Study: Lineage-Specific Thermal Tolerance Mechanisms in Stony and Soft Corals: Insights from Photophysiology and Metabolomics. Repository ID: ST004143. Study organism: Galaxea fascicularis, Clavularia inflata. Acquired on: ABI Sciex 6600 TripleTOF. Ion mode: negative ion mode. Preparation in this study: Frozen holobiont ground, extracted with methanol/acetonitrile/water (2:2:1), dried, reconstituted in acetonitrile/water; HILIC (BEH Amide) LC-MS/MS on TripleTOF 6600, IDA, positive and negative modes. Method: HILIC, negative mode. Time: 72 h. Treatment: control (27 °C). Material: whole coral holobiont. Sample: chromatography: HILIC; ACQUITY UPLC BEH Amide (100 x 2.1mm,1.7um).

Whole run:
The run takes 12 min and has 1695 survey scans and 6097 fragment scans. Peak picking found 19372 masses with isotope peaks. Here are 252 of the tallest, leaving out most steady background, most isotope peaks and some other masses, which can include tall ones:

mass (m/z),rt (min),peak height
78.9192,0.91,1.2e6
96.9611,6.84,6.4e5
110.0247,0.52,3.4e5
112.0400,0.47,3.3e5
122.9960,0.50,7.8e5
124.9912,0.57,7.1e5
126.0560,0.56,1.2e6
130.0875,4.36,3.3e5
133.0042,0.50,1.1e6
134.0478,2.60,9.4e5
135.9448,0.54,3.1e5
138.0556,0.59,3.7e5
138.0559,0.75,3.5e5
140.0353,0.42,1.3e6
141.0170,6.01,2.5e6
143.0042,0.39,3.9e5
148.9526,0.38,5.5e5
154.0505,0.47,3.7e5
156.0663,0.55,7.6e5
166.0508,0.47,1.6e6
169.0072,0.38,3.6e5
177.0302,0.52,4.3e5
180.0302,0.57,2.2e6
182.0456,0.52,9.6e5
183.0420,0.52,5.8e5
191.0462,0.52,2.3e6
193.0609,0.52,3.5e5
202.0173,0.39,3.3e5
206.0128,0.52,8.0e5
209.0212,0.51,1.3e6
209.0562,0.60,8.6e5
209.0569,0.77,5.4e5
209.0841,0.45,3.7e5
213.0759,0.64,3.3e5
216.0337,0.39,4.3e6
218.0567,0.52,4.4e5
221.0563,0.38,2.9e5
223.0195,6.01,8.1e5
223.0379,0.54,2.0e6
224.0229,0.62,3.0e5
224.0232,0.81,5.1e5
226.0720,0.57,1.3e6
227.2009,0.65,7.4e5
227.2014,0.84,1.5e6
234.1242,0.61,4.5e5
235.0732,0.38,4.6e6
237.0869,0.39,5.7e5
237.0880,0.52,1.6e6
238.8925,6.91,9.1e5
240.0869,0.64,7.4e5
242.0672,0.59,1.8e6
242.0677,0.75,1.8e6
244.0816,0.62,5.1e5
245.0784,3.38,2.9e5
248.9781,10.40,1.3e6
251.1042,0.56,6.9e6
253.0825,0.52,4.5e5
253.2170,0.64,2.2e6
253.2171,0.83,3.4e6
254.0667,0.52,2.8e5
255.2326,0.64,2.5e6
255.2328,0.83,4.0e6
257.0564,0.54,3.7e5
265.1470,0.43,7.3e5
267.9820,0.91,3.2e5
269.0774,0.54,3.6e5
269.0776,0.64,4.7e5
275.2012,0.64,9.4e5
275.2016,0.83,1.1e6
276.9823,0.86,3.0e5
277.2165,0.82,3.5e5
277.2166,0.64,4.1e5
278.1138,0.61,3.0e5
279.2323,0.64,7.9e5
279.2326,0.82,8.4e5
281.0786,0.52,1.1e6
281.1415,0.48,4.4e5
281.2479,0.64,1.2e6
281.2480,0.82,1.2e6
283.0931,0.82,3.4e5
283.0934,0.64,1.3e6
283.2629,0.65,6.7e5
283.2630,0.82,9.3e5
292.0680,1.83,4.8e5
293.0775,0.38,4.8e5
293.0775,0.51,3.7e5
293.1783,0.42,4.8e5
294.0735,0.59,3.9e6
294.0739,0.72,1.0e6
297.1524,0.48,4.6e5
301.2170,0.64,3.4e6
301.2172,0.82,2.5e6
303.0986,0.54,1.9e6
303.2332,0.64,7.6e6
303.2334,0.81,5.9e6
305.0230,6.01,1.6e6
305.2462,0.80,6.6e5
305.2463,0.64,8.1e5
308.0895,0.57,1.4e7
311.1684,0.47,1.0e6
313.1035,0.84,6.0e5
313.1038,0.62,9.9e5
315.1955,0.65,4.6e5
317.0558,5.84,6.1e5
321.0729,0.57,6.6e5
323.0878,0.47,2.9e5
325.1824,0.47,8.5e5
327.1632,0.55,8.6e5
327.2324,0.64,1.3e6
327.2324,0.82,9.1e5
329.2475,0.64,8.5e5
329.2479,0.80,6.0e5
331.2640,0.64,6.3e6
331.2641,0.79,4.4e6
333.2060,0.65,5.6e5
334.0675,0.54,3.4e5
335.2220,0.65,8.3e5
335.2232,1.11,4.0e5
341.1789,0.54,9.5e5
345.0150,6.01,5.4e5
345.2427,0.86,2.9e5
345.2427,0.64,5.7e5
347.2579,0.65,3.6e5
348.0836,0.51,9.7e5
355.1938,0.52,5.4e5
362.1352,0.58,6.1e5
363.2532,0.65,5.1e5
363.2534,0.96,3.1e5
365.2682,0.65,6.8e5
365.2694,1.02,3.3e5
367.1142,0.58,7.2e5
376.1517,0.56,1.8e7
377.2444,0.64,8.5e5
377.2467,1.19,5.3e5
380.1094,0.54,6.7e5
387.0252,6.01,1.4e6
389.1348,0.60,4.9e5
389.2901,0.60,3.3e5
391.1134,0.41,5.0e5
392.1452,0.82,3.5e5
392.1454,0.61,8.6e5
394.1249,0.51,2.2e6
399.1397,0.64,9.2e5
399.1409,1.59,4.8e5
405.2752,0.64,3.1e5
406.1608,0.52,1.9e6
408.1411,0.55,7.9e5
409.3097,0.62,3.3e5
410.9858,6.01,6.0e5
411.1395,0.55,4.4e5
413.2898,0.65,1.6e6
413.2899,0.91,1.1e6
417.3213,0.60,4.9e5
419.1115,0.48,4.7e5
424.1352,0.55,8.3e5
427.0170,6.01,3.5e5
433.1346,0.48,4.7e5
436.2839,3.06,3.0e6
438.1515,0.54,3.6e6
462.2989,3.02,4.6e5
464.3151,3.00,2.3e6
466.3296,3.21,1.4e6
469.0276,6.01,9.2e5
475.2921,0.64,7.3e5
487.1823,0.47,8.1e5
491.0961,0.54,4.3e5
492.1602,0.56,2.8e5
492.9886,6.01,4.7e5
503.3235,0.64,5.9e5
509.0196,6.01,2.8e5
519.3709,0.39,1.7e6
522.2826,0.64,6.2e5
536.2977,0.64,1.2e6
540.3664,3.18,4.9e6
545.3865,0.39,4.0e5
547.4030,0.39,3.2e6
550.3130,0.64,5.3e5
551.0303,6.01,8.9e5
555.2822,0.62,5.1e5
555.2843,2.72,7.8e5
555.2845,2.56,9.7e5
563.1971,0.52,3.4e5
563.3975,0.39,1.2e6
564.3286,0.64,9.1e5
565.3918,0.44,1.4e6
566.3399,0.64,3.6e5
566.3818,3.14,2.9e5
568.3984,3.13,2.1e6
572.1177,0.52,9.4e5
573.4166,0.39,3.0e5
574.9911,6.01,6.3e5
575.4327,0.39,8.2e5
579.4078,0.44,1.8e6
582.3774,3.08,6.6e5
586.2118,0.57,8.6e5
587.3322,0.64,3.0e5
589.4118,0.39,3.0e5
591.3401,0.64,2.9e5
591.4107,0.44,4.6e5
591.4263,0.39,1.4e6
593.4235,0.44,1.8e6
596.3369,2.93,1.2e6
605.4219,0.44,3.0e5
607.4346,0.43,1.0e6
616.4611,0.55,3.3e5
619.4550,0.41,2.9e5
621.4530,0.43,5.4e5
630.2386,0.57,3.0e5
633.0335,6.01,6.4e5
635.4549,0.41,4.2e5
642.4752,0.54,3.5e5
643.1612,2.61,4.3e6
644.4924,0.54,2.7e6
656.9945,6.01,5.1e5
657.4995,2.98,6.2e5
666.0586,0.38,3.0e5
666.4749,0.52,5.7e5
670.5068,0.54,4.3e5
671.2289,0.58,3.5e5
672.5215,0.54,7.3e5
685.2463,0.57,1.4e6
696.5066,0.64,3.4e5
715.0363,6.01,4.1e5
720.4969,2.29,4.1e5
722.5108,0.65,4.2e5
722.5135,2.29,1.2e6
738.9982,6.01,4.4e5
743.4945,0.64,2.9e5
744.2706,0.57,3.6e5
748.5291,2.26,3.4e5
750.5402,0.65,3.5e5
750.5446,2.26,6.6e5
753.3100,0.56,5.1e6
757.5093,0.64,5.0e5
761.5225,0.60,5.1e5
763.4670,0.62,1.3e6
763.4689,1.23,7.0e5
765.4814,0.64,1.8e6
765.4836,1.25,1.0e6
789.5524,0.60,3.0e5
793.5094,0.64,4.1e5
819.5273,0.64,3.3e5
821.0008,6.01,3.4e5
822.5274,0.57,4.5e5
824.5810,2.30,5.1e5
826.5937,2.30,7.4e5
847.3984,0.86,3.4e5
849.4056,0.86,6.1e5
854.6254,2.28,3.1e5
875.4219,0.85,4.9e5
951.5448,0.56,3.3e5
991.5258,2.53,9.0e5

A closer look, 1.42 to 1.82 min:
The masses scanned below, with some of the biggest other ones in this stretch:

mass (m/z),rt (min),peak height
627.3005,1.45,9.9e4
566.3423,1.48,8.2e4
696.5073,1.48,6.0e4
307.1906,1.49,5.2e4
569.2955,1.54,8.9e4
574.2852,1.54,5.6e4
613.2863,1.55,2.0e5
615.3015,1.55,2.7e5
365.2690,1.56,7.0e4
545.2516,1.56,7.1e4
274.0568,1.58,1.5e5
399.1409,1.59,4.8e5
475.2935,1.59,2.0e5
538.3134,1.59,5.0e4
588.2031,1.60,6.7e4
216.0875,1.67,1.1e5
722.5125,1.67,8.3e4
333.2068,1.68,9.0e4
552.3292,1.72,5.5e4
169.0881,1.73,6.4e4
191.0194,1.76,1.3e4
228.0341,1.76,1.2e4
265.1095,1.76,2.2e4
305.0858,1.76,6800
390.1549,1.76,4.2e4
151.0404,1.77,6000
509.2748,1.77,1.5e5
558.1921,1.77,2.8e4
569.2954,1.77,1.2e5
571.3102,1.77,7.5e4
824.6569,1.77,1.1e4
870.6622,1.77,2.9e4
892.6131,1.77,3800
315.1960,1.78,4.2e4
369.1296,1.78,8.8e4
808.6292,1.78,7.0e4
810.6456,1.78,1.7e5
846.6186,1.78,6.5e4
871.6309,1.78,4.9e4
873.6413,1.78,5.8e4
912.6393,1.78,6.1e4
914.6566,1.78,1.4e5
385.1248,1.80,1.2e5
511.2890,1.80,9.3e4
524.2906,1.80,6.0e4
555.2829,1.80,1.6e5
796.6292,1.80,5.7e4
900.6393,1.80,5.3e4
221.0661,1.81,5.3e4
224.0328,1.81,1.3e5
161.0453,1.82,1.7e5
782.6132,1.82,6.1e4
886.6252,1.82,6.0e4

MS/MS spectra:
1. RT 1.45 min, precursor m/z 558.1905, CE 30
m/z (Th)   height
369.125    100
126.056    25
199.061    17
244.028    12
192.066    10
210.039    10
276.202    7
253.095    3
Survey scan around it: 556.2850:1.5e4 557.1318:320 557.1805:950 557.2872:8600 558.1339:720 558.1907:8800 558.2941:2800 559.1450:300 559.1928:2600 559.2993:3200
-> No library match. Candidate ion formulas, none certain: C28H33NO9P- 0.18.

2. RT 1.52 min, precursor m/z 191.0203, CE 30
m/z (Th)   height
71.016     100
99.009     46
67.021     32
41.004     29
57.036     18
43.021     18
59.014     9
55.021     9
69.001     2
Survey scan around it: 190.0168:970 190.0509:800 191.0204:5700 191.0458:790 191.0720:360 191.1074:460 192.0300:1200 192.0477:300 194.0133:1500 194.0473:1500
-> Likely formula C6H8O7 ([M-H]-, ion C6H7O7-). Estimated probability 0.98.
Assigned peaks:
41.004: C2HO-
57.036: C3H5O-
59.014: C2H3O2-
67.021: C4H3O-
71.016: C3H3O2-
99.009: C4H3O3- (C2H4O4 lost)
Possible structures for C6H8O7 [M-H]- (probability):
Citric acid, O=C(O)CC(O)(CC(=O)O)C(=O)O: 0.14
3,5,6-trihydroxy-4-oxooxane-2-carboxylic acid, O=C1C(O)C(O)OC(C(=O)O)C1O: 0.12
Isocitric acid, O=C(O)CC(C(=O)O)C(O)C(=O)O: 0.10
Glucaro-1,4-lactone, O=C1OC(C(O)C(=O)O)C(O)C1O: 0.08
not listed: 0.56

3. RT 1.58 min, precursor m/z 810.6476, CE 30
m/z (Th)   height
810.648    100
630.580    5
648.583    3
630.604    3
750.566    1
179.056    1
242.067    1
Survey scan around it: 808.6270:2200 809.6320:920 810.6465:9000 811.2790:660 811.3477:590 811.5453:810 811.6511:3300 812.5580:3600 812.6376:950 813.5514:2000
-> A weak lead: HexCer 41:2;O3, C47H89NO9, [M-H]-. A better scan would help confirm this. Estimated probability 0.69.
Assigned peaks:
179.056: C6H11O6-
242.067: C10H12NO6-
630.580: C41H76NO3-
810.648: C47H88NO9- precursor

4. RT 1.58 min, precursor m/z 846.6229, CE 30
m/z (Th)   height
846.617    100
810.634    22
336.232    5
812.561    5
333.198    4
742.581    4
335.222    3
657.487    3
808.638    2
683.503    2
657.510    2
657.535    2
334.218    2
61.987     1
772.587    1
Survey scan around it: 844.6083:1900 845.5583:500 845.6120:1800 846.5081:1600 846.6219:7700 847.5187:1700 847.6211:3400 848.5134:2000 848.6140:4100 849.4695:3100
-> Elutes with scan 3, and together they fit one molecule, C47H89NO9, as [M-H]- there and [M+Cl]- here. So this ion is probably C47H89ClNO9-.

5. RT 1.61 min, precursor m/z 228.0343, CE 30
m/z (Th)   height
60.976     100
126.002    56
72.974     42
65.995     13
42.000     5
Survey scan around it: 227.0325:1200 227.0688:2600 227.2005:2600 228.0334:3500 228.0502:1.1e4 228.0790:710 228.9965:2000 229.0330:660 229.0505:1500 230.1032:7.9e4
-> Likely formula C9H11NO4S ([M-H]-, ion C9H10NO4S-). A better scan would help confirm this. Estimated probability 0.81. The spectrum may be mixed.
Assigned peaks:
60.976: CHOS-
72.974: C2HOS-
126.002: C5H4NOS-

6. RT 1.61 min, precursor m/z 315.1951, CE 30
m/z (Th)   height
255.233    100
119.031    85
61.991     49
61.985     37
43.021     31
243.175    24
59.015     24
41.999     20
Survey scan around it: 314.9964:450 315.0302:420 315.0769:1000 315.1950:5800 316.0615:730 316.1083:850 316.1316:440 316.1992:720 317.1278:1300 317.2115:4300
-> The ion is C20H27O3-. A better scan would help confirm this. Some main peaks are unassigned, so the spectrum may be mixed.

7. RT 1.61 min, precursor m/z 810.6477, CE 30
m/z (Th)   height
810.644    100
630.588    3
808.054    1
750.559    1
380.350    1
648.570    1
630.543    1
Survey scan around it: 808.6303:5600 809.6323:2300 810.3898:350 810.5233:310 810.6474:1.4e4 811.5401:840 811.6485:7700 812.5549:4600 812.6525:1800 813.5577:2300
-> A weak lead: HexCer 41:2;O3, C47H89NO9, [M-H]-. Estimated probability 0.57.
Assigned peaks:
380.350: C24H46NO2-
630.543: C40H72NO4-
630.588: C41H76NO3-
810.644: C47H88NO9- precursor

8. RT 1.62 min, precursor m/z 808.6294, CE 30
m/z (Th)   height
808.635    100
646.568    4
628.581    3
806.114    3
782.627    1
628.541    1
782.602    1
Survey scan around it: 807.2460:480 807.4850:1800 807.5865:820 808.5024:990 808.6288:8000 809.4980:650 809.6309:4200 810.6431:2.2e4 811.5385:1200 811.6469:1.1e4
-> Likely formula C47H87NO9 ([M-H]-, ion C47H86NO9-). Estimated probability 0.92. Likely class: Sphingolipids. A better scan would help confirm this.
Assigned peaks:
628.541: C44H70NO-
808.635: C47H86NO9- precursor

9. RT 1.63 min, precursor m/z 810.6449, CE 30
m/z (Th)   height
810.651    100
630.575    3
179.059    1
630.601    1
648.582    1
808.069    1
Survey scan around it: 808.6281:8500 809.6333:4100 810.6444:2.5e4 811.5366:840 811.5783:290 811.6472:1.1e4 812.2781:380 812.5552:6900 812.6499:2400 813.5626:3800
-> [M-H]- of HexCer 41:2;O3, C47H89NO9. Estimated probability 0.95.
Assigned peaks:
648.582: C37H78NO7-
810.651: C47H88NO9- precursor

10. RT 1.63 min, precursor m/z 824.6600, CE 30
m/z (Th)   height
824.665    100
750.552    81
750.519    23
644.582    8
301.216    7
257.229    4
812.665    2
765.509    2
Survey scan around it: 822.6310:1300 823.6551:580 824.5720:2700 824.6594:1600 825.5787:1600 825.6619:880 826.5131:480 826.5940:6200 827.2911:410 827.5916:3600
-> Tentative composition C48H90NO9-. This ion alone may not settle the call. The spectrum may be mixed.

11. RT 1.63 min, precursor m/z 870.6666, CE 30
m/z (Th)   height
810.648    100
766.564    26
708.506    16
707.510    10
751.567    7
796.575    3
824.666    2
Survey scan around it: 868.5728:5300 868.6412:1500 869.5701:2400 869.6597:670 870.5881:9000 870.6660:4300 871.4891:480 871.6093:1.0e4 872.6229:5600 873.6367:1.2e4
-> Comes out with scan 9, and together they fit one molecule, C47H89NO9, as [M-H]- there and [M+CH3COO]- here. That would make the ion C49H92NO11-.
Assigned peaks:
751.567: C44H79O9-
810.648: C47H88NO9- (C2H4O2 lost)

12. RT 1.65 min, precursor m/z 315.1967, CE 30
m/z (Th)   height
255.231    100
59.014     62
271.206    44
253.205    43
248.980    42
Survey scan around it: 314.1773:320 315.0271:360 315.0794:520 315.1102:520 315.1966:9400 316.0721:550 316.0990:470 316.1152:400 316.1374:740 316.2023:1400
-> Tentative composition C20H27O3-. Some main peaks are unassigned, so the spectrum may be mixed.

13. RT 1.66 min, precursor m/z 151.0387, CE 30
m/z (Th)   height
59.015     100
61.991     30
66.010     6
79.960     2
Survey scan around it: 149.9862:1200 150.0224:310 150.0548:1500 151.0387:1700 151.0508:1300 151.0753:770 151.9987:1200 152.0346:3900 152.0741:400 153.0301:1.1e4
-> Tentative composition C8H7O3-. Estimated probability 0.86. The spectrum may be mixed.
Assigned peaks:
59.015: C2H3O2- (C6H4O lost)

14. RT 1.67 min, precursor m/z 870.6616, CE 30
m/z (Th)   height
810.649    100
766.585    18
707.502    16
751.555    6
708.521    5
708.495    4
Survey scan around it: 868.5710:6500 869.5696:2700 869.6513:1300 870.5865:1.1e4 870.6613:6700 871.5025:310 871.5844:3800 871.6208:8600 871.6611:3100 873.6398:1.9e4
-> Comes out with scan 9, and together they fit one molecule, C47H89NO9, as [M-H]- there and [M+CH3COO]- here. So this ion is probably C49H92NO11-.
Assigned peaks:
708.521: C37H74NO11-
766.585: C44H80NO9-
810.649: C47H88NO9- (C2H4O2 lost)

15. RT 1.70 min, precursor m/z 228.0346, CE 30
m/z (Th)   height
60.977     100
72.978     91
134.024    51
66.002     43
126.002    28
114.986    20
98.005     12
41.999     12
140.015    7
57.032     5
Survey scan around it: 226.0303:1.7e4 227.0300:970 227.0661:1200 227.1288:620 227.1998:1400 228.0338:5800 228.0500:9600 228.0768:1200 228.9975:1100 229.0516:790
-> Likely formula C9H11NO4S ([M-H]-, ion C9H10NO4S-). Estimated probability 0.87. The spectrum may be mixed.
Assigned peaks:
41.999: CNO-
60.977: CHOS-
114.986: C4H3O2S-
126.002: C5H4NOS-
134.024: C7H4NO2- (C2H6O2S lost)

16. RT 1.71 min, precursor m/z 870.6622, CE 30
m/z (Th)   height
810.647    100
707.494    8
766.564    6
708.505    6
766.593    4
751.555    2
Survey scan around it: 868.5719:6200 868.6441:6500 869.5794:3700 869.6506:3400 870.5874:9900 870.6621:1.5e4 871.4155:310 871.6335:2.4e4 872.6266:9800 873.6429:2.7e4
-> Elutes with scan 9, and the two masses fit one molecule, C47H89NO9, as [M-H]- there and [M+CH3COO]- here. The ion is then C49H92NO11-.
Assigned peaks:
766.593: C48H80NO6-
810.647: C47H88NO9- (C2H4O2 lost)

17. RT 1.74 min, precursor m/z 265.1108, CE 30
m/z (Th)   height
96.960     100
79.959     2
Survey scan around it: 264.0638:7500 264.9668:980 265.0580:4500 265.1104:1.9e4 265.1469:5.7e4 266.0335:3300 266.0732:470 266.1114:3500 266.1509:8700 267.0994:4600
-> Likely formula C11H22O5S ([M-H]-, ion C11H21O5S-). Estimated probability 0.91. Likely class: Organic sulfuric acids and derivatives. A better scan would help confirm this. The spectrum may be mixed.
Assigned peaks:
96.960: HO4S-
Possible structures for C11H22O5S [M-H]- (probability):
3-oxoundecyl hydrogen sulfate, CCCCCCCCC(=O)CCOS(=O)(=O)O: 0.12
not listed: 0.88

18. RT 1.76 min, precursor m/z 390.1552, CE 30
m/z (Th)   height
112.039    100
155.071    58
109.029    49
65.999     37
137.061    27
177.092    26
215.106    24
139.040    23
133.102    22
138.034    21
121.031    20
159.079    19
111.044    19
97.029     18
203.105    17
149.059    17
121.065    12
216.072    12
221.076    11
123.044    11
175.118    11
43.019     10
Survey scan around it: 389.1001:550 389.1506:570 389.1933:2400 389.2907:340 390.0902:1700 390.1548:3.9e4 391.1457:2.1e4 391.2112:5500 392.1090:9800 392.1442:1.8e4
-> Likely formula C20H25NO7 ([M-H]-, ion C20H24NO7-). Estimated probability 0.91.
Assigned peaks:
43.019: C2H3O-
65.999: C3NO-
97.029: C5H5O2-
109.029: C6H5O2-
111.044: C6H7O2-
112.039: C5H6NO2-
121.065: C8H9O-
123.044: C7H7O2-
133.102: C10H13-
137.061: C8H9O2-
139.040: C7H7O3-
149.059: C9H9O2-
155.071: C8H11O3-
177.092: C11H13O2-
215.106: C14H15O2-

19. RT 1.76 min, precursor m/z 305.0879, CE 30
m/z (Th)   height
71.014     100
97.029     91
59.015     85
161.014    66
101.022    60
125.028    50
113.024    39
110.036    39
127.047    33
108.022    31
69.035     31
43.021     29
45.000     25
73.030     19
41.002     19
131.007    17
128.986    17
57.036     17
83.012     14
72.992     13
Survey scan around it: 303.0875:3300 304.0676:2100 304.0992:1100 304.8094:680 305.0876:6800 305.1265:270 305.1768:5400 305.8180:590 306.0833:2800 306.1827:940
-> Likely formula C12H18O9 ([M-H]-, ion C12H17O9-). Estimated probability 0.72.
Assigned peaks:
41.002: C2HO-
43.021: C2H3O-
57.036: C3H5O-
59.015: C2H3O2-
69.035: C4H5O-
71.014: C3H3O2-
72.992: C2HO3-
73.030: C3H5O2-
83.012: C4H3O2-
97.029: C5H5O2-
113.024: C5H5O3-

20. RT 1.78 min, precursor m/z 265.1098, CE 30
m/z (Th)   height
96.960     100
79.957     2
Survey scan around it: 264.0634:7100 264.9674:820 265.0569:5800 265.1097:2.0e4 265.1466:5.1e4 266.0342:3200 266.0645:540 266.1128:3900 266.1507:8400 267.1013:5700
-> Likely formula C11H22O5S ([M-H]-, ion C11H21O5S-). Estimated probability 0.91. Likely class: Organic sulfuric acids and derivatives. A better scan would help confirm this. The spectrum may be mixed.
Assigned peaks:
96.960: HO4S-
Possible structures for C11H22O5S [M-H]- (probability):
3-oxoundecyl hydrogen sulfate, CCCCCCCCC(=O)CCOS(=O)(=O)O: 0.12
not listed: 0.88

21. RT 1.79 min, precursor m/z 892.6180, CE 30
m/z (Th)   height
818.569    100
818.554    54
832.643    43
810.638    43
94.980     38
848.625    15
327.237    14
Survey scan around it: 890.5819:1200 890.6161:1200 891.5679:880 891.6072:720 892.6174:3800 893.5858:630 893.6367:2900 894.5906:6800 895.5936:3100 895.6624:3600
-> Tentative composition C48H92ClNO9P-. This ion alone may not settle the call. Estimated probability 0.78.
Assigned peaks:
848.625: C47H92ClNO7P- (CO2 lost)

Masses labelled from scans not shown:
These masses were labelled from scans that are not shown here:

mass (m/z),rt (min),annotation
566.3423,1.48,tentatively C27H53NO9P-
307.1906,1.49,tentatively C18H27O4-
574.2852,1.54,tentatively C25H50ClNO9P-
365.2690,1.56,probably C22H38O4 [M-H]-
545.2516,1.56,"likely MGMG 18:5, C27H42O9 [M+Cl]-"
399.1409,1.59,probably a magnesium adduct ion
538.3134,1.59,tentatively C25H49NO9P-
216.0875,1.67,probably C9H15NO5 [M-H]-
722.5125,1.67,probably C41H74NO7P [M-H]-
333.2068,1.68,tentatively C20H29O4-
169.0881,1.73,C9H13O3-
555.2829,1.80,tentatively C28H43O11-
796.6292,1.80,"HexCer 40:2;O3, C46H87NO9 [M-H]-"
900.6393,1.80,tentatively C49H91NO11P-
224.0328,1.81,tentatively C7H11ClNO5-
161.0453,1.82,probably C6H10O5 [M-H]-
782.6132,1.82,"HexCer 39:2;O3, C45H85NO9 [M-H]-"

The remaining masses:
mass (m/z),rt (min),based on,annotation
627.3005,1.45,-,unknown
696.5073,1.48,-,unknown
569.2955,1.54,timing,probably [M+CH3COO]- of the molecule that gives 545.2516 (likely MGMG 18:5)
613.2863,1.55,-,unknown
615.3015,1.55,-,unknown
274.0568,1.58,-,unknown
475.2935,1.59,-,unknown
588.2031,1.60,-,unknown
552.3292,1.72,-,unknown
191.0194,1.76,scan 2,probably C6H8O7 [M-H]-
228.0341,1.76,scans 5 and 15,probably C9H11NO4S [M-H]- (the spectrum may be mixed)
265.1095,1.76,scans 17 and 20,probably C11H22O5S [M-H]- (the spectrum may be mixed)
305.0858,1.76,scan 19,probably C12H18O9 [M-H]-
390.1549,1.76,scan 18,probably C20H25NO7 [M-H]-
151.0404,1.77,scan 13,tentatively C8H7O3- (the spectrum may be mixed)
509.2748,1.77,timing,probably [M-H]- of the molecule that gives 555.2829 (tentatively C27H42O9)
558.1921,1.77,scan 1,unknown
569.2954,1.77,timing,probably [M+CH3COO]- of the molecule that gives 555.2829 (tentatively C27H42O9)
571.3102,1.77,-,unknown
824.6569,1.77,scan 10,tentatively C48H90NO9- (the spectrum may be mixed)
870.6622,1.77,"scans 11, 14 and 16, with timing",probably [M+CH3COO]- of the molecule that gives 810.6456 (HexCer 41:2;O3)
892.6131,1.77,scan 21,tentatively C48H92ClNO9P-
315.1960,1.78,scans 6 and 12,probably C20H27O3- (the spectrum may be mixed)
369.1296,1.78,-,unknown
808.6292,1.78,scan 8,probably C47H87NO9 [M-H]-
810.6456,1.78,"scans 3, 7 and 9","HexCer 41:2;O3, C47H89NO9 [M-H]-"
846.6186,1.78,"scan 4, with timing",probably [M+Cl]- of the molecule that gives 810.6456 (HexCer 41:2;O3)
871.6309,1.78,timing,probably [M+NO3]- of the molecule that gives 808.6292 (C47H87NO9)
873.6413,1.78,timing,probably [M+NO3]- of the molecule that gives 810.6456 (HexCer 41:2;O3)
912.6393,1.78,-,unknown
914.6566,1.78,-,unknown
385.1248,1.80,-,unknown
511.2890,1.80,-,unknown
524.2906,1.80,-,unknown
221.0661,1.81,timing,probably [M+CH3COO]- of the molecule that gives 161.0453 (C6H10O5)
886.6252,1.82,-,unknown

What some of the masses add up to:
- At 1.56 min, 2 masses probably come from one molecule, likely MGMG 18:5 (C27H42O9): 545.2516 [M+Cl]- and 569.2955 [M+CH3COO]-.
- At 1.78 min, 4 masses probably come from one molecule, HexCer 41:2;O3 (C47H89NO9): 810.6456 [M-H]-, 870.6622 [M+CH3COO]-, 846.6186 [M+Cl]- and 873.6413 [M+NO3]-.
- At 1.78 min, 2 masses probably come from one molecule, C47H87NO9: 808.6292 [M-H]- and 871.6309 [M+NO3]-.
- At 1.80 min, 3 masses probably come from one molecule, C27H42O9: 555.2829 [M+HCOO]-, 509.2748 [M-H]- and 569.2954 [M+CH3COO]-.
- At 1.82 min, 2 masses probably come from one molecule, C6H10O5: 161.0453 [M-H]- and 221.0661 [M+CH3COO]-.